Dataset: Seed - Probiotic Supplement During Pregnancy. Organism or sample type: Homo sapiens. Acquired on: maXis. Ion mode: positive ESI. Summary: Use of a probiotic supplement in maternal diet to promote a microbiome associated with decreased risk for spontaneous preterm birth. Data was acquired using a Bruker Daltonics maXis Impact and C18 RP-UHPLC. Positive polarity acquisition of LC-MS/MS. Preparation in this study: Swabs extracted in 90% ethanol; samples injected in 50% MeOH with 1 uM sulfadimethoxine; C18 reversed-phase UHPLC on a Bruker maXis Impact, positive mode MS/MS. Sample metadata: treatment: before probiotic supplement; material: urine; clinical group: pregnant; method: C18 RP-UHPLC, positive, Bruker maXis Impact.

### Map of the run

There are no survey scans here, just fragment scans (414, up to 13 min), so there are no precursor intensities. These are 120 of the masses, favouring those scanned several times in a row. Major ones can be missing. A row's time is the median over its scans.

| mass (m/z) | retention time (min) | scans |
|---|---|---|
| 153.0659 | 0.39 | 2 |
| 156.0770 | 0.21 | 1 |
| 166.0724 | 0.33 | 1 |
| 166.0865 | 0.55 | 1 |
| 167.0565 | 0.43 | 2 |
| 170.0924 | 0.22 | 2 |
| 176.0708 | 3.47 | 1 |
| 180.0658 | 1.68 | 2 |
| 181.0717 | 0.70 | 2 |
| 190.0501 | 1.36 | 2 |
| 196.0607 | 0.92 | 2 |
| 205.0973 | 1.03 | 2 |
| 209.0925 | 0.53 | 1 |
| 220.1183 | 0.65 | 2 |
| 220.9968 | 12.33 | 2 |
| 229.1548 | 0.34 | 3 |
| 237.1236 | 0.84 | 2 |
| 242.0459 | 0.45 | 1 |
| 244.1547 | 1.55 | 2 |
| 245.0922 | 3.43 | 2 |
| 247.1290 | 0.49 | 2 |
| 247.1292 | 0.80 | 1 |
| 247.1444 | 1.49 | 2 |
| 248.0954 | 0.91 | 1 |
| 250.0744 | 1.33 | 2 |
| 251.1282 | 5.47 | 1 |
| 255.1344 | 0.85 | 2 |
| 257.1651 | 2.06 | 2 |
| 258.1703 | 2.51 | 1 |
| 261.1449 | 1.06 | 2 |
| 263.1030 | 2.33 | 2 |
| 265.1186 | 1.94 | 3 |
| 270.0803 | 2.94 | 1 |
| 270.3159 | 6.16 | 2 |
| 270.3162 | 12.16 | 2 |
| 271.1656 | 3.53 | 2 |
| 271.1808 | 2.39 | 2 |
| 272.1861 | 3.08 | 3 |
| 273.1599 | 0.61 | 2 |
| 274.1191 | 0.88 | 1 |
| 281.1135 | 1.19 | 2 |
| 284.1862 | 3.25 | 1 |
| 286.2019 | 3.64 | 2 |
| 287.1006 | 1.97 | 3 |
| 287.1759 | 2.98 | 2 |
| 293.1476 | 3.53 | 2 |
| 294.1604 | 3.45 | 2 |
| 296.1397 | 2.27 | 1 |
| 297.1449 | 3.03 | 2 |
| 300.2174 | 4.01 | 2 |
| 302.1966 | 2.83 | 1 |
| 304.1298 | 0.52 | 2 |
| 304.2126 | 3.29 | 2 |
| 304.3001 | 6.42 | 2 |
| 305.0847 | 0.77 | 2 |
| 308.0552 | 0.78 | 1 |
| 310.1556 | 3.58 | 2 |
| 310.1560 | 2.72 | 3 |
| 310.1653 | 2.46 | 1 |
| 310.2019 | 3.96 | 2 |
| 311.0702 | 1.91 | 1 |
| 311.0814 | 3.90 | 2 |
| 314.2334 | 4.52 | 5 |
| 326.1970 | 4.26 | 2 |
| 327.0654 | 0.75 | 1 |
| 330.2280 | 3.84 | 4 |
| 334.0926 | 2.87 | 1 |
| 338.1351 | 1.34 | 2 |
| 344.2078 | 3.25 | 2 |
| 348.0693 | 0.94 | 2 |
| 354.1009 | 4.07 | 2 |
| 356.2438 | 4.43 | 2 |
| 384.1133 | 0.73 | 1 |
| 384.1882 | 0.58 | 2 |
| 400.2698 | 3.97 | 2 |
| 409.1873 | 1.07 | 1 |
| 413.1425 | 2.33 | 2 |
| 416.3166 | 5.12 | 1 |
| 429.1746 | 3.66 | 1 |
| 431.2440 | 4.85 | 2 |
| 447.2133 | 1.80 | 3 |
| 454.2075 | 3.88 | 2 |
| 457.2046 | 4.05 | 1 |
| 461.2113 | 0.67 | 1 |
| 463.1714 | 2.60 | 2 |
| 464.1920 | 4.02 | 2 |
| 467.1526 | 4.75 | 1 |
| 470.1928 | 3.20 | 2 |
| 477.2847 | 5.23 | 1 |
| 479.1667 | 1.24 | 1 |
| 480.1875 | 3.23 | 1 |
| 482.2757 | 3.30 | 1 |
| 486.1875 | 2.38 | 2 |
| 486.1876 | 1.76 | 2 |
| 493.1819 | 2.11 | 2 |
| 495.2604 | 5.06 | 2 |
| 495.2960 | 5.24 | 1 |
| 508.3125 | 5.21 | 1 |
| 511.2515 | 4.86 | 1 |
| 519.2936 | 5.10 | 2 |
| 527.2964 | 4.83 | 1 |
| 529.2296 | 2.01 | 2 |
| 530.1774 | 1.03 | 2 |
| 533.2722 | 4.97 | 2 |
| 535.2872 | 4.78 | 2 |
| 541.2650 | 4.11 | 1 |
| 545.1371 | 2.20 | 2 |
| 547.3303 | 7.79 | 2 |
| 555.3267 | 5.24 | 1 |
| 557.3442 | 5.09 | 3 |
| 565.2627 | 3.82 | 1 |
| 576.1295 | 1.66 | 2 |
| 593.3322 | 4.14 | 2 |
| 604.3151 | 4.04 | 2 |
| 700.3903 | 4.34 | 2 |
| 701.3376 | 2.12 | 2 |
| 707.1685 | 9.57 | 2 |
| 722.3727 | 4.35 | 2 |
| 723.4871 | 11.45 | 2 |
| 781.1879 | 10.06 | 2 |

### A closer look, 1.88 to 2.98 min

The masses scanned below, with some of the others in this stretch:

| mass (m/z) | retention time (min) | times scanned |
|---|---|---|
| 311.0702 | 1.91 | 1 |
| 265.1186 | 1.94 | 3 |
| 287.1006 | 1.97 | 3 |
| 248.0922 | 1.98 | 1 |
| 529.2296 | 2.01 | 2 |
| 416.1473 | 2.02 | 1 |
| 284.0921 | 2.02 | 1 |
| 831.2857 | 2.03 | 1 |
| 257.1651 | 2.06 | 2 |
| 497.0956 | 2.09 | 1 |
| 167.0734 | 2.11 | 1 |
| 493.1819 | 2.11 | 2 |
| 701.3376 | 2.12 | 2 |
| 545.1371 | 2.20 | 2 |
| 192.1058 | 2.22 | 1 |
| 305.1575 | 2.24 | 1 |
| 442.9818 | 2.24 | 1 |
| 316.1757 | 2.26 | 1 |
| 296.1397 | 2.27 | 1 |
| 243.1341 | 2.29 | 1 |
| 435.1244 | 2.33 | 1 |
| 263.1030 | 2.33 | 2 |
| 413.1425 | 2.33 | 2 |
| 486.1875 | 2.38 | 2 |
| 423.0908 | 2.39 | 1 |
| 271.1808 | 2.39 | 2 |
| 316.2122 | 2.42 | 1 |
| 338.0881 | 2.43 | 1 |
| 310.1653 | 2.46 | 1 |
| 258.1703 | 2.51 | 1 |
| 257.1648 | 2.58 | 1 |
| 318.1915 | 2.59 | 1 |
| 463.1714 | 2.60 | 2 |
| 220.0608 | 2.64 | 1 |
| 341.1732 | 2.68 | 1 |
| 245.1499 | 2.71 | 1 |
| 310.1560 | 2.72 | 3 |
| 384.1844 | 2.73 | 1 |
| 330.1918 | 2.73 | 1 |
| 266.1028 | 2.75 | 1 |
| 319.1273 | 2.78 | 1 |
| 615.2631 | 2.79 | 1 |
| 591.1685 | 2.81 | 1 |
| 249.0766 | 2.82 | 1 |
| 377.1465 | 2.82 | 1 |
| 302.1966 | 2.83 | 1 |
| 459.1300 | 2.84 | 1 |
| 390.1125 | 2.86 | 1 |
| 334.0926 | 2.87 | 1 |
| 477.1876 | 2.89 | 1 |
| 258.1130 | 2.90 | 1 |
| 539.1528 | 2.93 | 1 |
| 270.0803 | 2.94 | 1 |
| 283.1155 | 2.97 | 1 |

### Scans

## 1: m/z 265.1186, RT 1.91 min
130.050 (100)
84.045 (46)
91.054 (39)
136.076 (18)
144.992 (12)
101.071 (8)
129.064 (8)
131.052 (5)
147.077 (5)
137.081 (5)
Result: Neutral formula C13H16N2O4 ([M+H]+); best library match Phenylacetylglutamine, SMILES NC(=O)CCC(NC(=O)Cc1ccccc1)C(=O)O.

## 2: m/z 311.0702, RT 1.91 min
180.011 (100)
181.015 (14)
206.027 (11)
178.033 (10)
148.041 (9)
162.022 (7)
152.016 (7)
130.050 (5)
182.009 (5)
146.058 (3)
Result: Likely formula C13H14N2O5S ([M+H]+, ion C13H15N2O5S+). (p = 0.98) Likely class: Carboxylic acids and derivatives.

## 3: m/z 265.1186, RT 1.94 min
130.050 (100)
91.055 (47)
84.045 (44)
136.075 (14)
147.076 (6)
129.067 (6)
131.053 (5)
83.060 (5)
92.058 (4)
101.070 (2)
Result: C13H16N2O4, seen as [M+H]+. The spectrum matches Phenylacetylglutamine, C(CC(NC(=O)Cc1ccccc1)C(=O)O)C(N)=O (MSI level 2).

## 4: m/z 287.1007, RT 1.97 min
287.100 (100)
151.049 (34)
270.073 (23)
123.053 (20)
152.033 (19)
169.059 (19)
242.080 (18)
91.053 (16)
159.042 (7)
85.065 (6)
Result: Comes out with scan 1, and the two masses fit one molecule, C13H16N2O4, as [M+H]+ there and [M+Na]+ here. Precursor loses NH3 to 270.073, CH3NO to 242.080. Likely Phenylacetylglutamine, NC(=O)CCC(NC(=O)Cc1ccccc1)C(=O)O (C13H16N2O4, [M+Na]+). (p = 0.89). Likely class: Carboxylic acids and derivatives. A better scan would help confirm this.
Chance of each structure for C13H16N2O4 [M+Na]+: Phenylacetylglutamine, NC(=O)CCC(NC(=O)Cc1ccccc1)C(=O)O: 0.89; something else: 0.11

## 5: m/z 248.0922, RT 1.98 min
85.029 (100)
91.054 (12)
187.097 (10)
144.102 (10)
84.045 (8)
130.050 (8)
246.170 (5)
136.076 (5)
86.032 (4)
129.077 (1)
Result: The ion is C13H14NO4+. (p = 0.98)

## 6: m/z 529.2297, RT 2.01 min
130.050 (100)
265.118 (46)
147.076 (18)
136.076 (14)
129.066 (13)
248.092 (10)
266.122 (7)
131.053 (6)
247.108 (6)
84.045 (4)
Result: Comes out with scan 1, and together they fit one molecule, C13H16N2O4, as [M+H]+ there and [2M+H]+ here. So this ion is probably C26H33N4O8+.

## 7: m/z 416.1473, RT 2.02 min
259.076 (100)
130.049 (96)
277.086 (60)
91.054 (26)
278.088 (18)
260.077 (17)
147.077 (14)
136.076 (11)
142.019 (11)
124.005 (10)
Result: Small ions: 147.077 C5H11N2O3+, 136.076 C8H10NO+, 130.049 C5H8NO3+, 91.054 C7H7+. Often a marker: 91.054 (benzyl or tropylium); isomers are possible.

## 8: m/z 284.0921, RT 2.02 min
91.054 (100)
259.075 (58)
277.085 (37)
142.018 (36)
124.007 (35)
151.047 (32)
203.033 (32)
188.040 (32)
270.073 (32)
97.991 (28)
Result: Small ions: 91.054 C7H7+. Often a marker: 91.054 (benzyl or tropylium); isomers are possible.

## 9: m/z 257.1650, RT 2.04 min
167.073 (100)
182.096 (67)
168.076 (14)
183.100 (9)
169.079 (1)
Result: Likely formula C16H20N2O ([M+H]+, ion C16H21N2O+). (p = 0.99).
Chance of each structure for C16H20N2O [M+H]+: N-methyl-2-(1-phenyl-1-pyridin-2-ylethoxy)ethanamine, CNCCOC(C)(c1ccccc1)c1ccccn1: 0.24; something else: 0.76

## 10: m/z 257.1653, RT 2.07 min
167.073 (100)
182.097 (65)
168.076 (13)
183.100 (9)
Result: Likely formula C16H20N2O ([M+H]+, ion C16H21N2O+). (p = 0.99).
Chance of each structure for C16H20N2O [M+H]+: N-methyl-2-(1-phenyl-1-pyridin-2-ylethoxy)ethanamine, CNCCOC(C)(c1ccccc1)c1ccccn1: 0.24; something else: 0.76

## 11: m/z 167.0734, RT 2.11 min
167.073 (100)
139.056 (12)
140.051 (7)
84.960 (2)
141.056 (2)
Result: Probably not a sample metabolite as such: calcium adduct ion, CaC6H13N3+. (p = 0.58)

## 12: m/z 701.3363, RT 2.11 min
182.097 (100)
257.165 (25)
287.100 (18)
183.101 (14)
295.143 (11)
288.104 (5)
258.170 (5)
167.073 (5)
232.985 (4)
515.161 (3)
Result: Candidate ion formulas, none certain: C37H48F3N4O4S+, score 0.36.

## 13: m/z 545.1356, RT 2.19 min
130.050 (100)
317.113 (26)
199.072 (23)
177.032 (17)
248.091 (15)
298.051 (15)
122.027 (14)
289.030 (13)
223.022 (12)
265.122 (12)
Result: Likely formula C21H28N4O9S2 ([M+H]+, ion C21H29N4O9S2+). (p = 0.97). Likely class: Carboxylic acids and derivatives.
Chance of each structure for C21H28N4O9S2 [M+H]+: NC(CSSCC(NC(=O)CCC(NC(=O)Cc1ccccc1)C(=O)O)C(=O)NCC(=O)O)C(=O)O (in silico): 0.20; something else: 0.80

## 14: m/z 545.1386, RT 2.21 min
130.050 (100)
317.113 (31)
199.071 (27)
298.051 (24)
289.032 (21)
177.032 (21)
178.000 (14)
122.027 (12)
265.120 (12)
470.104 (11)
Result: Likely formula C21H28N4O9S2 ([M+H]+, ion C21H29N4O9S2+). (p = 0.97). Likely class: Carboxylic acids and derivatives.
Chance of each structure for C21H28N4O9S2 [M+H]+: NC(CSSCC(NC(=O)CCC(NC(=O)Cc1ccccc1)C(=O)O)C(=O)NCC(=O)O)C(=O)O (in silico): 0.20; something else: 0.80

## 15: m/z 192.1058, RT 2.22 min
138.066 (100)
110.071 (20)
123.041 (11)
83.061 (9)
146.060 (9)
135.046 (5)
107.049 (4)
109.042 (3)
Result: The ion is C8H18NO2S+. A better scan would help confirm this. Some main peaks are unassigned, so the spectrum may be mixed.

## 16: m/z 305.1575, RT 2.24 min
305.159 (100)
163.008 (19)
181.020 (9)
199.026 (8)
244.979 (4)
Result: The ion is C12H26NaO7+. Another ion of the same compound would help confirm this.

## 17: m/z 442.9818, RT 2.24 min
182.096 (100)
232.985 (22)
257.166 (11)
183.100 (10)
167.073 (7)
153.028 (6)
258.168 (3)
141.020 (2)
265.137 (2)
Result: Reads as inorganic or metal-containing ion. A better scan would help confirm this. (p = 0.77)

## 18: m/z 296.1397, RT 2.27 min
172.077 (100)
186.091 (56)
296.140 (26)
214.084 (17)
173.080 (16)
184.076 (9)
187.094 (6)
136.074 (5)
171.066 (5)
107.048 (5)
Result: Likely formula C17H17N3O2 ([M+H]+, ion C17H18N3O2+). (p = 0.84). Likely class: Indoles and derivatives.
Chance of each structure for C17H17N3O2 [M+H]+: Cc1nccn1CC1CCc2[nH]c3cc(O)ccc3c2C1=O: 0.15; Cc1nccn1CC1CCc2[nH]c3ccc(O)cc3c2C1=O: 0.13; Cc1nccn1CC1CCc2[nH]c3c(O)cccc3c2C1=O (in silico): 0.07; something else: 0.65

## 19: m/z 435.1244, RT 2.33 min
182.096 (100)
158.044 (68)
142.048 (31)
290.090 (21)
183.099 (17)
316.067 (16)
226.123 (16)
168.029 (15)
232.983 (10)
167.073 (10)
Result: [M+Na]+ of C15H20N6O8; best candidate, uncertain: N6-Threonylcarbamoyladenosine, CC(O)C(NC(=O)Nc1ncnc2c1ncn2C1OC(CO)C(O)C1O)C(=O)O. (p = 0.58). Likely class: Purine nucleosides.
Chance of each structure for C15H20N6O8 [M+Na]+: N6-Threonylcarbamoyladenosine, CC(O)C(NC(=O)Nc1ncnc2c1ncn2C1OC(CO)C(O)C1O)C(=O)O: 0.58; CC(O)C(NC(=O)Nc1ncnc2c1ncn2C1(CO)OCC(O)C1O)C(=O)O: 0.06; something else: 0.36

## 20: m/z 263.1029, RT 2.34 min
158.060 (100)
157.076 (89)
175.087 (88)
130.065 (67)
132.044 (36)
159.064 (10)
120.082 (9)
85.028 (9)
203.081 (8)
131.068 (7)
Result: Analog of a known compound (CC(=O)NC(Cc1c[nH]c2ccccc(=O)c12)C(=O)O); mass difference -12.0000, -C. Likely C13H14N2O4, observed as [M+H]+. Treat the relationship as a lead only.

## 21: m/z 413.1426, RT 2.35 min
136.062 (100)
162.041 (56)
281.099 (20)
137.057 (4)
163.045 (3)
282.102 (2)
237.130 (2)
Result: Comes out with scan 19, and the two masses fit one molecule, C15H20N6O8, as [M+Na]+ there and [M+H]+ here. [M+H]+, C15H20N6O8, N(C(=O)Nc1ncnc2c1ncn2C1OC(CO)C(O)C1O)C(C(=O)O)C(C)O, N6-Threonylcarbamoyladenosine [level 2]

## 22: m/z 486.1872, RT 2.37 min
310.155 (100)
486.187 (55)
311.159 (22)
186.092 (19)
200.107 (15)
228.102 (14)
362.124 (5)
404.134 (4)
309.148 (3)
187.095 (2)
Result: Likely formula C24H27N3O8 ([M+H]+, ion C24H28N3O8+). (p = 0.91).
Chance of each structure for C24H27N3O8 [M+H]+: Cc1nccn1CC1CCc2c(c3cccc(OC4OC(C(=O)O)C(O)C(O)C4O)c3n2C)C1=O: 0.57; something else: 0.43

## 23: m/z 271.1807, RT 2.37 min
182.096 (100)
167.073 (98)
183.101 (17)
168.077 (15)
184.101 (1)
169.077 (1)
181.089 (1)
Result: Doxylamine, C17H22N2O, [M+H]+, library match (level 2). SMILES CN(C)CCOC(C)(c1ccccc1)c1ccccn1. Belongs to Benzene and substituted derivatives.

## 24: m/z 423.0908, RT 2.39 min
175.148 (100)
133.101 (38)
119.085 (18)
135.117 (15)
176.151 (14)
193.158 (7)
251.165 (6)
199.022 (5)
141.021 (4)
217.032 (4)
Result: [M+Na]+ of C17H20O11; a weak lead is Sinapic acid glucuronide, COc1cc(C=CC(=O)O)cc(OC)c1OC1OC(C(=O)O)C(O)C(O)C1O or something close to it. Another ion of the same compound would help confirm this. (p = 0.50)

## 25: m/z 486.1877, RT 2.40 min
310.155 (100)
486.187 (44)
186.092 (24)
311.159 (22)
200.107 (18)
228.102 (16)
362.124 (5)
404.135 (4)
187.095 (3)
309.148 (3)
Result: Likely formula C24H27N3O8 ([M+H]+, ion C24H28N3O8+). (p = 0.91). Likely class: Indoles and derivatives.
Chance of each structure for C24H27N3O8 [M+H]+: Cc1nccn1CC1CCc2c(c3cccc(OC4OC(C(=O)O)C(O)C(O)C4O)c3n2C)C1=O: 0.57; something else: 0.43

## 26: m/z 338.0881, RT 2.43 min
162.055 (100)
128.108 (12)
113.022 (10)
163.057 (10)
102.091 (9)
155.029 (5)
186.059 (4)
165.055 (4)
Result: Likely formula C15H15NO8 ([M+H]+, ion C15H16NO8+). (p = 0.96). Likely class: Organooxygen compounds.
Chance of each structure for C15H15NO8 [M+H]+: O=C(O)C1OC(Oc2cnc3c(O)cccc3c2)C(O)C(O)C1O: 0.10; something else: 0.90

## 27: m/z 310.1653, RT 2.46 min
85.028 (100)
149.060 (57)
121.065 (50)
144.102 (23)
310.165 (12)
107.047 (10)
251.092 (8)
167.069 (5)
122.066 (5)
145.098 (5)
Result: The ion is C16H24NO5+. (p = 0.94)

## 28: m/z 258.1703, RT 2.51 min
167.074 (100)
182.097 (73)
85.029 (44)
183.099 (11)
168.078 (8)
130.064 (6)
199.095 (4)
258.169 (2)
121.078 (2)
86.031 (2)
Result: The ion is C13H24NO4+. A better scan would help confirm this. Some main peaks are unassigned, so the spectrum may be mixed.

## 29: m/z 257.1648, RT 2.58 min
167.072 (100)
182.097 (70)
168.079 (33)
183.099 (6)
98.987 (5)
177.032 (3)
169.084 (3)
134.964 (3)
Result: Likely formula C16H20N2O ([M+H]+, ion C16H21N2O+). (p = 0.99).
Chance of each structure for C16H20N2O [M+H]+: N-methyl-2-(1-phenyl-1-pyridin-2-ylethoxy)ethanamine, CNCCOC(C)(c1ccccc1)c1ccccn1: 0.24; something else: 0.76

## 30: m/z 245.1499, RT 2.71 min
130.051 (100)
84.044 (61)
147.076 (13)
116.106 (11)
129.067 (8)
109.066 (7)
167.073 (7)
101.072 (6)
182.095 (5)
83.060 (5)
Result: Precursor loses C5H7NO3 to 116.106. Ion formula probably C11H21N2O4+. Another ion of the same compound would help confirm this. (p = 0.70)

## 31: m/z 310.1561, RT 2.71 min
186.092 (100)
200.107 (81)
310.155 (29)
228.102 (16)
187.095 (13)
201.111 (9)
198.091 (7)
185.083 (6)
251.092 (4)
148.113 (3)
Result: Likely formula C18H19N3O2 ([M+H]+, ion C18H20N3O2+). (p = 0.92).
Chance of each structure for C18H19N3O2 [M+H]+: Cc1nccn1CC1CCc2c(c3cccc(O)c3n2C)C1=O: 0.27; Cc1nccn1CC1CCc2c(c3ccc(O)cc3n2C)C1=O: 0.13; Cc1nccn1CC1CCc2c(c3cc(O)ccc3n2C)C1=O: 0.10; something else: 0.50

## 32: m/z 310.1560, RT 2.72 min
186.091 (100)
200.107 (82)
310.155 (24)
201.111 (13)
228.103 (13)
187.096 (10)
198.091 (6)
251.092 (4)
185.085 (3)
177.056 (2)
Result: Likely formula C18H19N3O2 ([M+H]+, ion C18H20N3O2+). (p = 0.92). Likely class: Indoles and derivatives.
Chance of each structure for C18H19N3O2 [M+H]+: Cc1nccn1CC1CCc2c(c3cccc(O)c3n2C)C1=O: 0.27; Cc1nccn1CC1CCc2c(c3ccc(O)cc3n2C)C1=O: 0.13; Cc1nccn1CC1CCc2c(c3cc(O)ccc3n2C)C1=O: 0.10; something else: 0.50

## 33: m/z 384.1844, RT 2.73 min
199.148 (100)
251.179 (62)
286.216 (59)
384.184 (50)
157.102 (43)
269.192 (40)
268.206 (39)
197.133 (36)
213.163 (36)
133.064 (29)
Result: Likely formula C19H29NO5S ([M+H]+, ion C19H30NO5S+). (p = 0.85)

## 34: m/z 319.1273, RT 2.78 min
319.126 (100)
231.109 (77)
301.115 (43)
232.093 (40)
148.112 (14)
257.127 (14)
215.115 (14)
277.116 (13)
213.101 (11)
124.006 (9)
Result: Likely formula C14H20N2O5 ([M+Na]+, ion C14H20N2NaO5+). (p = 0.91).
Chance of each structure for C14H20N2O5 [M+Na]+: CC(=O)NC(CCCCn1c(C=O)ccc1CO)C(=O)O (in silico): 0.20; CC=CC1CC(C(=O)O)N2C(=O)CC(O)C(NC(C)=O)C12: 0.07; something else: 0.73

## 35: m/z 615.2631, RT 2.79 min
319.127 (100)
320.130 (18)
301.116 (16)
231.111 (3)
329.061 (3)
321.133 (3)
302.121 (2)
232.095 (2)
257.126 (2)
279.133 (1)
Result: Comes out with scan 34, and together they fit one molecule, C14H20N2O5, as [M+Na]+ there and [2M+Na]+ here. That would make the ion C28H40N4NaO10+.

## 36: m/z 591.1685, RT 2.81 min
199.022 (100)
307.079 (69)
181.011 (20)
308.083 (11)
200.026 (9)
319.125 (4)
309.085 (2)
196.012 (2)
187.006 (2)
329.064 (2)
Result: Ion formula probably C26H32NaO14+. (p = 0.90) Likely class: Organooxygen compounds.

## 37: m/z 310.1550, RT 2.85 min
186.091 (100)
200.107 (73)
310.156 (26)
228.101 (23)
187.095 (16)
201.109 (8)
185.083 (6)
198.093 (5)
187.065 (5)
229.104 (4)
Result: Likely formula C18H19N3O2 ([M+H]+, ion C18H20N3O2+). (p = 0.92).
Chance of each structure for C18H19N3O2 [M+H]+: Cc1nccn1CC1CCc2c(c3cccc(O)c3n2C)C1=O: 0.27; Cc1nccn1CC1CCc2c(c3ccc(O)cc3n2C)C1=O: 0.13; Cc1nccn1CC1CCc2c(c3cc(O)ccc3n2C)C1=O: 0.10; something else: 0.50

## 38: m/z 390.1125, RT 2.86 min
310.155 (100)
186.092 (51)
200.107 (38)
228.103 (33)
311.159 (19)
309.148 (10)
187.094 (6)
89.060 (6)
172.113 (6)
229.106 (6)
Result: Precursor loses SO3 to 310.155. Likely formula C18H19N3O5S ([M+H]+, ion C18H20N3O5S+). (p = 0.79).
Chance of each structure for C18H19N3O5S [M+H]+: Cc1nccn1CC1CCc2c(c3cccc(OS(=O)(=O)O)c3n2C)C1=O: 0.46; Cc1nccn1CC1CCc2c(c3ccc(OS(=O)(=O)O)cc3n2C)C1=O: 0.13; something else: 0.41

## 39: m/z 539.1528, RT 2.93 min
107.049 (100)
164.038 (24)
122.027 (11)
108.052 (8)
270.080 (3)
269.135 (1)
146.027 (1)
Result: Small ions: 107.049 C7H7O+. Candidate ion formulas, none certain: C24H31N2O8S2+, score 0.36.

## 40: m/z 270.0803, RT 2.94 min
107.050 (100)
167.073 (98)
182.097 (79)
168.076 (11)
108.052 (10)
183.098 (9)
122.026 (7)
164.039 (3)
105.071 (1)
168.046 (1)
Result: Small ions: 107.050 C7H7O+. Candidate ion formulas, none certain: C15H13ClN3+, score 0.29.

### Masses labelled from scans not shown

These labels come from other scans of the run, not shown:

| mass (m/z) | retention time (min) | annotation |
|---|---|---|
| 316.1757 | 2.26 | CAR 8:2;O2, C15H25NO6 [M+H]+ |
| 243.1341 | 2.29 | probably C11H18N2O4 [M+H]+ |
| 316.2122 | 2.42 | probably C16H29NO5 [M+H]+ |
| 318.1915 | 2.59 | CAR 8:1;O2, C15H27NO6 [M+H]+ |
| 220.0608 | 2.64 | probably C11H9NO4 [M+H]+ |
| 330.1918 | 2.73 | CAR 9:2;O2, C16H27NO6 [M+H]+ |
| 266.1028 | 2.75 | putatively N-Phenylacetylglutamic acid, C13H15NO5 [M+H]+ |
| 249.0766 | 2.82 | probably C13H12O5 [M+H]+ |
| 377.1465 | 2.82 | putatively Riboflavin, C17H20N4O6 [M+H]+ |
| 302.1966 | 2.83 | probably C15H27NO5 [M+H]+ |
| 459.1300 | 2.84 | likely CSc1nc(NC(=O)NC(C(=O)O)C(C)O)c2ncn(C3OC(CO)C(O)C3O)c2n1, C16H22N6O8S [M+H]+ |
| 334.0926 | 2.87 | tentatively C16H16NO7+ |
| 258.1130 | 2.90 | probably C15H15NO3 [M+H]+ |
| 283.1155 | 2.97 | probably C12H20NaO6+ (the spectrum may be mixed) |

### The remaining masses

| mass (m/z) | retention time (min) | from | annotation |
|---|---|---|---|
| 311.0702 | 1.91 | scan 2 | probably C13H14N2O5S [M+H]+ |
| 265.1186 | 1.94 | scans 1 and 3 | putatively Phenylacetylglutamine, C13H16N2O4 [M+H]+ |
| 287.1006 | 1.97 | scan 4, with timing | probably [M+Na]+ of the molecule that gives 265.1186 (putatively Phenylacetylglutamine) |
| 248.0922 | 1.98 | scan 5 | C13H14NO4+ |
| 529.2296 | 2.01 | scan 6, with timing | probably [2M+H]+ of the molecule that gives 265.1186 (putatively Phenylacetylglutamine) |
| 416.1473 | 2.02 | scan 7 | unlabelled |
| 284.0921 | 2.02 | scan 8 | unlabelled |
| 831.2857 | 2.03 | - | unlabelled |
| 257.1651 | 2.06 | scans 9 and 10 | probably C16H20N2O [M+H]+ |
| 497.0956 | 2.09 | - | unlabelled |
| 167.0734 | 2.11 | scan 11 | probably a calcium adduct ion |
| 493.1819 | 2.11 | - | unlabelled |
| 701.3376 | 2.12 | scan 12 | unlabelled |
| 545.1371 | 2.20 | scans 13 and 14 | probably C21H28N4O9S2 [M+H]+ |
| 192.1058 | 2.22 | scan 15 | probably C8H18NO2S+ (the spectrum may be mixed) |
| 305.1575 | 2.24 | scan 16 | probably C12H26NaO7+ |
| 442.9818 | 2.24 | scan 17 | probably an inorganic or metal-containing ion |
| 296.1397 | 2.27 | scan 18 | probably C17H17N3O2 [M+H]+ |
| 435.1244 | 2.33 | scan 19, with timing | probably [M+Na]+ of the molecule that gives 413.1425 (putatively N6-Threonylcarbamoyladenosine) |
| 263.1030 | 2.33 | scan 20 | probably C13H14N2O4 [M+H]+ |
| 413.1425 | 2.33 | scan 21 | putatively N6-Threonylcarbamoyladenosine, C15H20N6O8 [M+H]+ |
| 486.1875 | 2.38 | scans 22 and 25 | probably C24H27N3O8 [M+H]+ |
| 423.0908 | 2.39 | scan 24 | tentatively Sinapic acid glucuronide or an isomer, C17H20O11 [M+Na]+ |
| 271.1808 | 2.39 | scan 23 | putatively Doxylamine, C17H22N2O [M+H]+ |
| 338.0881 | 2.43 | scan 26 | probably C15H15NO8 [M+H]+ |
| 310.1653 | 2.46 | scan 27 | C16H24NO5+ |
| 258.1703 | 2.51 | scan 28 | probably C13H24NO4+ (the spectrum may be mixed) |
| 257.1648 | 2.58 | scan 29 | probably C16H20N2O [M+H]+ |
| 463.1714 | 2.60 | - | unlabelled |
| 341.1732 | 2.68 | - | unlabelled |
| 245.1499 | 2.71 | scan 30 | tentatively C11H21N2O4+ |
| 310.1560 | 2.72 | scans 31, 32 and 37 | probably C18H19N3O2 [M+H]+ |
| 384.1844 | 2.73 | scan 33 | probably C19H29NO5S [M+H]+ |
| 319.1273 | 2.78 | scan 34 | probably C14H20N2O5 [M+Na]+ |
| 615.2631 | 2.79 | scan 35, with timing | probably [2M+Na]+ of the molecule that gives 319.1273 (C14H20N2O5) |
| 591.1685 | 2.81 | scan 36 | tentatively C26H32NaO14+ |
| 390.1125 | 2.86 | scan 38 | probably C18H19N3O5S [M+H]+ |
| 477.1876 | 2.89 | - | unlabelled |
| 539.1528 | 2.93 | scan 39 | unlabelled |
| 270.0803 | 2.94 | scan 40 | unlabelled |

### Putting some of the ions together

- At 1.94 min, 3 masses probably come from one molecule, putatively Phenylacetylglutamine (C13H16N2O4): 265.1186 [M+H]+, 287.1006 [M+Na]+ and 529.2296 [2M+H]+.
- At 2.33 min, 2 masses probably come from one molecule, putatively N6-Threonylcarbamoyladenosine (C15H20N6O8): 413.1425 [M+H]+ and 435.1244 [M+Na]+.
- At 2.78 min, 2 masses probably come from one molecule, C14H20N2O5: 319.1273 [M+Na]+ and 615.2631 [2M+Na]+.